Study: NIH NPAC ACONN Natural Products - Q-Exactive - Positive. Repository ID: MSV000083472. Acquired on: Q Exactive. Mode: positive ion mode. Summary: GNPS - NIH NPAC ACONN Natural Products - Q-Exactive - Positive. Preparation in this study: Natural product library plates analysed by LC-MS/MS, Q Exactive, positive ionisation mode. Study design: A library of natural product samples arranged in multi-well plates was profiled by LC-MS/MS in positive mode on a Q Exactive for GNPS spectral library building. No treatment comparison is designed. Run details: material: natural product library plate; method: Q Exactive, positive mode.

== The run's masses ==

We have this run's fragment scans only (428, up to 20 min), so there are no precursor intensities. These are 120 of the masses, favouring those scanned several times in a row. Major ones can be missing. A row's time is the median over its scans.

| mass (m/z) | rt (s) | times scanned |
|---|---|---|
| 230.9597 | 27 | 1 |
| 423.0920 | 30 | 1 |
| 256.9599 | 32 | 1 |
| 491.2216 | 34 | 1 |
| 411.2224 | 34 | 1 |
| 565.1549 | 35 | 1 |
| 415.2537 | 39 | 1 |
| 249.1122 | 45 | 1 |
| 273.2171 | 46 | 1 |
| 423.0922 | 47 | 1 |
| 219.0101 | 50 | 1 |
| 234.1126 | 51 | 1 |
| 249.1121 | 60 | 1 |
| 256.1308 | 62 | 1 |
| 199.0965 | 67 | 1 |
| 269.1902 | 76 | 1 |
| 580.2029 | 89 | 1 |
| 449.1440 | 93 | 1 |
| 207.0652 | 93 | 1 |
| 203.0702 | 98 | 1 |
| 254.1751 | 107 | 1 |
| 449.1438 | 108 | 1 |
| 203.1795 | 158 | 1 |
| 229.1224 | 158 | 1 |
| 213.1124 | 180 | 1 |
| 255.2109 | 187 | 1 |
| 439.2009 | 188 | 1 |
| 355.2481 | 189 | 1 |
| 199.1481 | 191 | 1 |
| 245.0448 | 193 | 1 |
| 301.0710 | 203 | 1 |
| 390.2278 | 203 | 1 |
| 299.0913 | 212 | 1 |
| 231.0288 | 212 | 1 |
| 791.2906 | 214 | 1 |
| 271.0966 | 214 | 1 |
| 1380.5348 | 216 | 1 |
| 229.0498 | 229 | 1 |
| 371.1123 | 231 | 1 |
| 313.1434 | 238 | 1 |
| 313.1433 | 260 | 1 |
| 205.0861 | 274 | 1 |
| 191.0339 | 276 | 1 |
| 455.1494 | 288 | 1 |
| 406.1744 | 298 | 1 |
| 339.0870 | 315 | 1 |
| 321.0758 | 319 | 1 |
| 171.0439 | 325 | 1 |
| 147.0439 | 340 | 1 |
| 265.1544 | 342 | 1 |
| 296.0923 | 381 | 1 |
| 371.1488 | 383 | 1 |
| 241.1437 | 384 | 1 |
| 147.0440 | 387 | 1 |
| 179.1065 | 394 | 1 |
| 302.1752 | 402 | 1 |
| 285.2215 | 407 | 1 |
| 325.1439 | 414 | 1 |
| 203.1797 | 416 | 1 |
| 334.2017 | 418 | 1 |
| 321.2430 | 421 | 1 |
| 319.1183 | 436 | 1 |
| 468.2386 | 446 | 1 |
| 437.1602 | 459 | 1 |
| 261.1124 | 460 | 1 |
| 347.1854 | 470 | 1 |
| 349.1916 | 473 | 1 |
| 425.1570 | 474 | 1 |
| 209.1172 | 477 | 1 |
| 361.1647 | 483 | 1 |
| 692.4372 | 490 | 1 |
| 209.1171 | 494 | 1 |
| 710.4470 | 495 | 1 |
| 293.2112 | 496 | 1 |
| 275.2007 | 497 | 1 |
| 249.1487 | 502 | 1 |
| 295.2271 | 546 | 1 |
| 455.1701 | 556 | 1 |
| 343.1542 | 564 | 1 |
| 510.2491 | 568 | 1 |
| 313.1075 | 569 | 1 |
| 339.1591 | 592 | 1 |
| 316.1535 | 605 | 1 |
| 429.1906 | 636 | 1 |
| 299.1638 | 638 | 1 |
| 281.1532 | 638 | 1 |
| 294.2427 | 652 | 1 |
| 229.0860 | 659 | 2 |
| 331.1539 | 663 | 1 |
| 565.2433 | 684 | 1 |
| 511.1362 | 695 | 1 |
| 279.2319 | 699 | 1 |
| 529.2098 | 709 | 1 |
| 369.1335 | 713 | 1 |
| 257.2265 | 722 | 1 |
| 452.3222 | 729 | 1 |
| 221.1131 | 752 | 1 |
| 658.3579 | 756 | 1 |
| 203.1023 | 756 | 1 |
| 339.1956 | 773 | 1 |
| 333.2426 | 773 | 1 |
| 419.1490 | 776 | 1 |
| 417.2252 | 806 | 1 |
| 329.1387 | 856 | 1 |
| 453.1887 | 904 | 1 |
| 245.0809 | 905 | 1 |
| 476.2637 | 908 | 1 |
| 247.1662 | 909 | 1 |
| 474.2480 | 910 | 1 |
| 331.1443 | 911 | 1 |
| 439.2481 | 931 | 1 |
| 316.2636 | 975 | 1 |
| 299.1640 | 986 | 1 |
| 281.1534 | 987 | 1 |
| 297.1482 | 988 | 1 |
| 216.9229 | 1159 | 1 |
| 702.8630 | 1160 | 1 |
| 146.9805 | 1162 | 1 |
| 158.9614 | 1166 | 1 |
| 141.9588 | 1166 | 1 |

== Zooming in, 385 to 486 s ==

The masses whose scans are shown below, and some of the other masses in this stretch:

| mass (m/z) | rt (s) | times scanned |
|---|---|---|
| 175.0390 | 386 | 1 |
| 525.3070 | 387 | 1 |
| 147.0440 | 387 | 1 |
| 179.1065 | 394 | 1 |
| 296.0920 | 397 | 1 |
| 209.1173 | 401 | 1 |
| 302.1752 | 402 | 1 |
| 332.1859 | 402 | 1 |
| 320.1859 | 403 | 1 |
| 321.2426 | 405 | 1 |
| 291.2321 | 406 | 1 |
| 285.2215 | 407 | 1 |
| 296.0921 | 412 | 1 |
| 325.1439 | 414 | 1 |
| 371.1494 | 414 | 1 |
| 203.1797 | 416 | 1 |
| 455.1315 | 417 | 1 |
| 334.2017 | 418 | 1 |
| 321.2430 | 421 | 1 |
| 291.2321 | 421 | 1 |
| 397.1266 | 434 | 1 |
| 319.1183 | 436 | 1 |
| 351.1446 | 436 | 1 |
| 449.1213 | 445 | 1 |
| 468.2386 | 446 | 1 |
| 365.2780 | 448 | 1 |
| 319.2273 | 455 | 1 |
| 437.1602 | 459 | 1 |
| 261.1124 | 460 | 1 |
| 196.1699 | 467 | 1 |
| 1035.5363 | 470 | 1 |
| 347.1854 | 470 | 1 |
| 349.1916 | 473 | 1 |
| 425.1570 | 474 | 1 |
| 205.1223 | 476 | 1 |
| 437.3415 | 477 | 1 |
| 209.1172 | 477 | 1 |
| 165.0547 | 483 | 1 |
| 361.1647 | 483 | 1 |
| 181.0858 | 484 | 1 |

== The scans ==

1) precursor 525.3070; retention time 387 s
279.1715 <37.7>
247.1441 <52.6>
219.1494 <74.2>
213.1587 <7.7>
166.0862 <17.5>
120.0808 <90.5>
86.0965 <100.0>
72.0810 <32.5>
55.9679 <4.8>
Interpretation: The ion is C29H41N4O5+.

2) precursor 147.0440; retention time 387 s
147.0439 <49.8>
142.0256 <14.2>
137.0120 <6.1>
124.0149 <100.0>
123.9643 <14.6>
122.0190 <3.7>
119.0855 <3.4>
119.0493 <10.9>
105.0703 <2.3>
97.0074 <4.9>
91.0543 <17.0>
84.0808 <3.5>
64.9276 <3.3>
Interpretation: The ion is C9H7O2+. Much of the strong signal is not assigned to this ion.

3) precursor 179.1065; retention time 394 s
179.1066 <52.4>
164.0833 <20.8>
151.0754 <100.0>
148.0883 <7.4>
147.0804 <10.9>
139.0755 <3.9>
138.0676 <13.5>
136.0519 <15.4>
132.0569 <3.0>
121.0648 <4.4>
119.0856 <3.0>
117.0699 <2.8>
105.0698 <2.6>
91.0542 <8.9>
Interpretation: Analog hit: 1-(3,4-dimethoxyphenyl)-2-methylpropan-2-ol | COc1ccc(CC(C)(C)O)cc1OC | [M+H-H2O]+ | delta -14.0157 | -CH2. (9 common, 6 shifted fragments) Ion formula C11H15O2+. The formula is firmer than the structure.

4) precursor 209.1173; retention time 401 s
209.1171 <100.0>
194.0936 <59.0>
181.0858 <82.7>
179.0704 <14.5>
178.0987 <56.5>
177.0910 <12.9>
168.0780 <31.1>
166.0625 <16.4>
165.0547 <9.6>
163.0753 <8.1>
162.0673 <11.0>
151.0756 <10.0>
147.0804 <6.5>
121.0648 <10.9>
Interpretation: The ion is C12H17O3+.

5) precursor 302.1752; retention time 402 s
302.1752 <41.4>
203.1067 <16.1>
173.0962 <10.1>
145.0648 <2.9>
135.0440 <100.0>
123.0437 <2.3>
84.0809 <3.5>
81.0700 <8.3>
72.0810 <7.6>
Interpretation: The ion is C18H24NO3+.

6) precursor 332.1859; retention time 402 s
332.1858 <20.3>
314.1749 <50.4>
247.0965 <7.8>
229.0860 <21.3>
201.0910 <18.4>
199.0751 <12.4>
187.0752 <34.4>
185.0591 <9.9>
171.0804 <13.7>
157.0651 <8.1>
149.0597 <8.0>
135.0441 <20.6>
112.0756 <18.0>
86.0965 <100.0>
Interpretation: The ion is C19H26NO4+.

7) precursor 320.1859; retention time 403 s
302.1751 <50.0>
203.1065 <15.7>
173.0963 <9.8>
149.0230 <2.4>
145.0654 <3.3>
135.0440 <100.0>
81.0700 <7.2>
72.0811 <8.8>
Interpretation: C18H26NO4+; most likely C18H25NO4 as [M+H]+. No structure assigned.
Structure candidates for C18H25NO4 [M+H]+, most likely first: CC(C)(O)CNC(=O)C1(c2ccc3c(c2)OCO3)CCCCC1 (in silico) (16%) | other (84%)

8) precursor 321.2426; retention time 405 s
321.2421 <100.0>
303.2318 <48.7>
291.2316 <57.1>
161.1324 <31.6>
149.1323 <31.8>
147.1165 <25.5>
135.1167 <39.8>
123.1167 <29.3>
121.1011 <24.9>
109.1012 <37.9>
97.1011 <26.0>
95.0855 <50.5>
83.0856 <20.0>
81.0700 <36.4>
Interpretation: The ion is C20H33O3+.

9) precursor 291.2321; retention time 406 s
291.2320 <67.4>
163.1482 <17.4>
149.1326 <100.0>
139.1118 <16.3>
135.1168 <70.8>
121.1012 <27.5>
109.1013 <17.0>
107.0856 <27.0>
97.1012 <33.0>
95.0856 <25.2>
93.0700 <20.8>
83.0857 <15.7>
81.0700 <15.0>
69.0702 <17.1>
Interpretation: The ion is C19H31O2+.

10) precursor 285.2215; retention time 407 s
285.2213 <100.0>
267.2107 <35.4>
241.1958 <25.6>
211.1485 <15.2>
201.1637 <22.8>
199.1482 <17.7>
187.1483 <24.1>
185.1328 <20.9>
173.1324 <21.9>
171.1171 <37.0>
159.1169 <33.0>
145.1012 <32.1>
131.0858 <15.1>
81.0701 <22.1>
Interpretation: The ion is C20H29O+.

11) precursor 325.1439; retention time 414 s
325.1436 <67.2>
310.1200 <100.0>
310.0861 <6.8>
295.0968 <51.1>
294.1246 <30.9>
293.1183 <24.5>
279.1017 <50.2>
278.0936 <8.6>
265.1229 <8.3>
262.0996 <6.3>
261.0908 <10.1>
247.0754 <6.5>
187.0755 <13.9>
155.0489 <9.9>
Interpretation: Ion formula probably C20H21O4+.

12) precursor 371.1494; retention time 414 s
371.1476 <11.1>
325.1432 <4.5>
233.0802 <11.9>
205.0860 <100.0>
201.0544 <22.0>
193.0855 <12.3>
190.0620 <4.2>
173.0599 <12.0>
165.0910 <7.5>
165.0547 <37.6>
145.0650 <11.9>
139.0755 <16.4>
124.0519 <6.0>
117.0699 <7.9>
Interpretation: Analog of Carinatone (C=CCc1cc(OC)c(O)c(C(C)C(=O)c2ccc(OC)c(OC)c2)c1); mass difference +13.9793, +O -H2. (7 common, 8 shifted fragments) That gives C21H22O6 ([M+H]+). The formula is firmer than the structure.

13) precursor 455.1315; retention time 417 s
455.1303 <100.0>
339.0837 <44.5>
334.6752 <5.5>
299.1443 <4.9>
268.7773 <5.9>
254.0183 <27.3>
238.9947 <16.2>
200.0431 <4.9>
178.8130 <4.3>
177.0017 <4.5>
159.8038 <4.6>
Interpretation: Ion formula probably C22H24NaO9+.

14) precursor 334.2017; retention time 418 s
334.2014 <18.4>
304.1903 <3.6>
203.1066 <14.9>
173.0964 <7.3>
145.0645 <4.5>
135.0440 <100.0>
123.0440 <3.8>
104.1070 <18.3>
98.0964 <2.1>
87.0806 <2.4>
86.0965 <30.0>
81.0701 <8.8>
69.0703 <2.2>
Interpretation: C19H28NO4+; most likely C19H27NO4 as [M+H]+. No structure assigned.

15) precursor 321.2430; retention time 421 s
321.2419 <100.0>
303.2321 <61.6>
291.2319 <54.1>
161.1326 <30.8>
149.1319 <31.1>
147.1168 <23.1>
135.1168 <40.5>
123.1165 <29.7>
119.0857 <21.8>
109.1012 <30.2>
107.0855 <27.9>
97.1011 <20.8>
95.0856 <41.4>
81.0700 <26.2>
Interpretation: The ion is C20H33O3+.

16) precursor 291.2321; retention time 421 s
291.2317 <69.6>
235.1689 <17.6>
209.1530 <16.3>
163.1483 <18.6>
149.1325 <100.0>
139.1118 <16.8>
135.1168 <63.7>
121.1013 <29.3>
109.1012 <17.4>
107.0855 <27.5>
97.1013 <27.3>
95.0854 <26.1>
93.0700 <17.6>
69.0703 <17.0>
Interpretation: The ion is C19H31O2+.

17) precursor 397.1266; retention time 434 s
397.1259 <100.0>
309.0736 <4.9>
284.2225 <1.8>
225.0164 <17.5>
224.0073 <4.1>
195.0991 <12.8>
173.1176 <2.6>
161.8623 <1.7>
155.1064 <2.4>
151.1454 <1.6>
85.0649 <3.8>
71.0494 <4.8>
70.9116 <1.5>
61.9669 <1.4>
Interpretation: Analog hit: [3-hydroxy-3-methyl-1-(7-oxofuro[3,2-g]chromen-9-yl)oxybutan-2-yl] (Z)-2-methylbut-2-enoate | CC=C(C)C(=O)OC(COc1c2occc2cc2ccc(=O)oc12)C(C)(C)O | [M+Na]+ | delta -12.0000 | -C. (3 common, 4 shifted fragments) That gives C20H22O7 ([M+Na]+). The scaffold is a hypothesis.

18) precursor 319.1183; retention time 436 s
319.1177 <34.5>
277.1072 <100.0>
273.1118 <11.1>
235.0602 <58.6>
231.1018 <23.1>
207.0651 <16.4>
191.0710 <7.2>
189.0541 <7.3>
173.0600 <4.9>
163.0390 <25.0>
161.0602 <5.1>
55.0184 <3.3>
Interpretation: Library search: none. Ranked ion formulas (unconfirmed): C17H19O6+, score 0.85. Top candidate: [M+H]+ of C17H18O6. Precursor loses C2H2O to 277.1072, CH2O2 to 273.1118.

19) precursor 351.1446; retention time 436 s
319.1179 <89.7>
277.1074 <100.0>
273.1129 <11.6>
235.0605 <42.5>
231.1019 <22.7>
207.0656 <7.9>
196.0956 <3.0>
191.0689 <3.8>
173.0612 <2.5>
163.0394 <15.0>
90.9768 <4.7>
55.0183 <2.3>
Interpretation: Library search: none. Ranked ion formulas (unconfirmed): C18H23O7+, score 0.52. Top candidate: [M+H]+ of C18H22O7. Precursor loses CH4O to 319.1179.

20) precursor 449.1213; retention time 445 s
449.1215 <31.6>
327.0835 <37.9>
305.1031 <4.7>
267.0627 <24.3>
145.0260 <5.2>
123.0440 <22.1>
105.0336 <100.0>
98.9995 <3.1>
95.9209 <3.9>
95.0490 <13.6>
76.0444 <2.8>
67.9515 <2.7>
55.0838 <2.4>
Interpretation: C23H22NaO8+; most likely C23H22O8 as [M+Na]+. No structure assigned. Likely class: Benzene and substituted derivatives.
Structure candidates for C23H22O8 [M+Na]+, most likely first: HY-N2634, CC(=O)OC1C(OC(=O)c2ccccc2)C=CC(O)C1(O)COC(=O)c1ccccc1 (18%) | Uvaridacol A, CC(=O)OC1C(COC(=O)c2ccccc2)=CC(O)C(O)C1OC(=O)c1ccccc1 (11%) | Uvaridacol H, CC(=O)OC1C(O)C(OC(=O)c2ccccc2)C=CC1(O)COC(=O)c1ccccc1 (10%) | CC(=O)OC1C(OC(=O)c2ccccc2)C(COC(=O)c2ccccc2)=CC(O)C1O (5%) | Uvarigranol E, CC(=O)OCC1(O)C(OC(=O)c2ccccc2)C=CC(OC(=O)c2ccccc2)C1O (4%) | other (52%)

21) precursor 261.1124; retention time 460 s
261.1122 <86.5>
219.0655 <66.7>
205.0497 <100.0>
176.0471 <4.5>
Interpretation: The ion is C15H17O4+. Likely class: Coumarins and derivatives.

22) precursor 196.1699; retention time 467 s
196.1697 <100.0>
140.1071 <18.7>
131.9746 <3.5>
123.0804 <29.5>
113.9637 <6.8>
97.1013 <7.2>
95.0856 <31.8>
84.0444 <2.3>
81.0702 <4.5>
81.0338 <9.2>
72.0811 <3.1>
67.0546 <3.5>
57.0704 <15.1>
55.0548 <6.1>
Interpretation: Likely the lipid FA 8:2 amide of isobutylamine (C12H21NO, [M+H]+).

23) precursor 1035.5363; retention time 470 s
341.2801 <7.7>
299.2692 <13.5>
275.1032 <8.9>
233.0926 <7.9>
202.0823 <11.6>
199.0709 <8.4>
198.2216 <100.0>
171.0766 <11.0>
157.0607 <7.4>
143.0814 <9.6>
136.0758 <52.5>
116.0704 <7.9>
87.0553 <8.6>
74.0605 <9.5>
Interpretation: The ion is C47H75N10O16+.

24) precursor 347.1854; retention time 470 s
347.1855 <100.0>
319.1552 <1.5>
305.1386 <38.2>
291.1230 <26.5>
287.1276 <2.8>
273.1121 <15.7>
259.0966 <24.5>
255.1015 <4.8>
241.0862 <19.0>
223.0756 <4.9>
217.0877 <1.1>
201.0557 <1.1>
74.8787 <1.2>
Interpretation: Neutral formula C20H26O5 ([M+H]+); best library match Swietenocoumarin I, SMILES C=CC(C)(C)c1cc2cc(CC(O)C(C)(C)O)c(OC)cc2oc1=O. Isomers are not excluded.

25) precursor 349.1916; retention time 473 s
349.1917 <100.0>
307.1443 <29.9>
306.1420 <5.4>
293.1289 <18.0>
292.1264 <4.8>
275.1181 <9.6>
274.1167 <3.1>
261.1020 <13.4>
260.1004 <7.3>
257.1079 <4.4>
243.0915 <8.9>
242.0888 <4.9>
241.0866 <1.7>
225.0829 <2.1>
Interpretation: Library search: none. Ranked ion formulas (unconfirmed): C22H25N2O2+, score 0.74. Top candidate: [M+H]+ of C22H24N2O2. Precursor loses C3H6 to 307.1443, C4H8 to 293.1289.

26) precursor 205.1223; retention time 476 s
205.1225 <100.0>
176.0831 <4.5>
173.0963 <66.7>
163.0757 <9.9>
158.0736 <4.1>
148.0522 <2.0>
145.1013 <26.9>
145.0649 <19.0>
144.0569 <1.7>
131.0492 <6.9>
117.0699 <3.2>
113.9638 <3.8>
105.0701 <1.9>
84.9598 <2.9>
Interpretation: The ion is C13H17O2+.

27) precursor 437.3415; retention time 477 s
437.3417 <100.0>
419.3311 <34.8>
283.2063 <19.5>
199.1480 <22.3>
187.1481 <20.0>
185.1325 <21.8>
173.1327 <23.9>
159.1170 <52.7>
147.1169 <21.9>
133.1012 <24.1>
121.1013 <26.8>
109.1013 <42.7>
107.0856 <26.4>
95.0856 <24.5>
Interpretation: The ion is C30H45O2+.

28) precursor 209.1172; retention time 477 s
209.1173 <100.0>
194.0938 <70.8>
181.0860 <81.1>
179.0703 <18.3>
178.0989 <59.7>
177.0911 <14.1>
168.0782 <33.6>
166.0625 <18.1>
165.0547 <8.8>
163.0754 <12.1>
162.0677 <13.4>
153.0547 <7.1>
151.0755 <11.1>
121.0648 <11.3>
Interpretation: The ion is C12H17O3+.

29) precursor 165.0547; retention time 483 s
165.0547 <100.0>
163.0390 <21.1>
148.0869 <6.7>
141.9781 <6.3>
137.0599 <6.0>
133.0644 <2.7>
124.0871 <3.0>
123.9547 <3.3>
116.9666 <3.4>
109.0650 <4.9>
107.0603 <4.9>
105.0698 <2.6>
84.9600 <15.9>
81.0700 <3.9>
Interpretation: Ion formula probably C9H9O3+.

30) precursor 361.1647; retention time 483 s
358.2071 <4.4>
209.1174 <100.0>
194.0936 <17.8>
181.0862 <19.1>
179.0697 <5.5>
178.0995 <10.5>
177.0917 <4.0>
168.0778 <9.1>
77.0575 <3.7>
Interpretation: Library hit: 3-methoxy-4-[1-(3,4,5-trimethoxyphenyl)propan-2-yloxy]benzaldehyde; C20H24O6; [M+H]+; COc1cc(C=O)ccc1OC(C)Cc1cc(OC)c(OC)c(OC)c1.

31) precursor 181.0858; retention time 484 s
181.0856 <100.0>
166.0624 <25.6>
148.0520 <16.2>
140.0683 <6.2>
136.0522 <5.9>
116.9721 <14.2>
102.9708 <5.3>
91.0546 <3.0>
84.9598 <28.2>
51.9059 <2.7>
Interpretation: Ion formula probably C10H13O3+.

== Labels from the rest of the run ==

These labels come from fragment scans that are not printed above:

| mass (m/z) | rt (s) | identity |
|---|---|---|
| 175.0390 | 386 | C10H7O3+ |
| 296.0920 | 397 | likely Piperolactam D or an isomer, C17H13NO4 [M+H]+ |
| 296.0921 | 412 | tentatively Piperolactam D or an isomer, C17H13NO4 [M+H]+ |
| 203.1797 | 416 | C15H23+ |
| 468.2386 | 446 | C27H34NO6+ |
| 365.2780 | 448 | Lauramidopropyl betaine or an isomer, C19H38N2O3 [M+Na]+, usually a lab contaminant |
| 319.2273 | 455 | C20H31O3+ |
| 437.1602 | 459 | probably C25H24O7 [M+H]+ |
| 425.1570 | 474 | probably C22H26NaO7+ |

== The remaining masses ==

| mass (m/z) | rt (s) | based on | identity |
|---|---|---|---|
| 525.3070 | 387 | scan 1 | C29H41N4O5+ |
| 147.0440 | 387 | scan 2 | probably C9H7O2+ (the spectrum may be mixed) |
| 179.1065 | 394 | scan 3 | C11H15O2+ |
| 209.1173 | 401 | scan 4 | C12H17O3+ |
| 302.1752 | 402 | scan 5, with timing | probably [M+H-H2O]+ of the molecule that gives 320.1859 (C18H25NO4) |
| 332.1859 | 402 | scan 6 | C19H26NO4+ |
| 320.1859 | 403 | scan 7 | probably C18H25NO4 [M+H]+ |
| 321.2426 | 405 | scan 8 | C20H33O3+ |
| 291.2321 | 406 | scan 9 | C19H31O2+ |
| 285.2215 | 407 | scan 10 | C20H29O+ |
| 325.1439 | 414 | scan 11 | tentatively C20H21O4+ |
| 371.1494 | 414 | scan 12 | probably C21H22O6 [M+H]+ |
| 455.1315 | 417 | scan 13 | tentatively C22H24NaO9+ |
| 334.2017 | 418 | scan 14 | probably C19H27NO4 [M+H]+ |
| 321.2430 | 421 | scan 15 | C20H33O3+ |
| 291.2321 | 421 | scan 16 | C19H31O2+ |
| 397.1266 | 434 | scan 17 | probably C20H22O7 [M+Na]+ |
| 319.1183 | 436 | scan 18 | unknown |
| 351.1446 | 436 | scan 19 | unknown |
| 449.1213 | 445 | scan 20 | probably C23H22O8 [M+Na]+ |
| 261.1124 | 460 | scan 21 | C15H17O4+ |
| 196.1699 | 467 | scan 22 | likely FA 8:2 amide of isobutylamine, C12H21NO [M+H]+ |
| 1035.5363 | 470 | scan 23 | C47H75N10O16+ |
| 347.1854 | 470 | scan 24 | putatively Swietenocoumarin I, C20H26O5 [M+H]+ |
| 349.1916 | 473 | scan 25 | unknown |
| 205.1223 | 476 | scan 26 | C13H17O2+ |
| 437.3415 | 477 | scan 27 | C30H45O2+ |
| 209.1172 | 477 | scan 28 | C12H17O3+ |
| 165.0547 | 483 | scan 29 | tentatively C9H9O3+ |
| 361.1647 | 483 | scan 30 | putatively 3-methoxy-4-[1-(3,4,5-trimethoxyphenyl)propan-2-yloxy]benzaldehyde, C20H24O6 [M+H]+ |
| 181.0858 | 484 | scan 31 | tentatively C10H13O3+ |

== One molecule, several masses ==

- At 403 s, 2 masses probably come from one molecule, C18H25NO4: 320.1859 [M+H]+ and 302.1752 [M+H-H2O]+.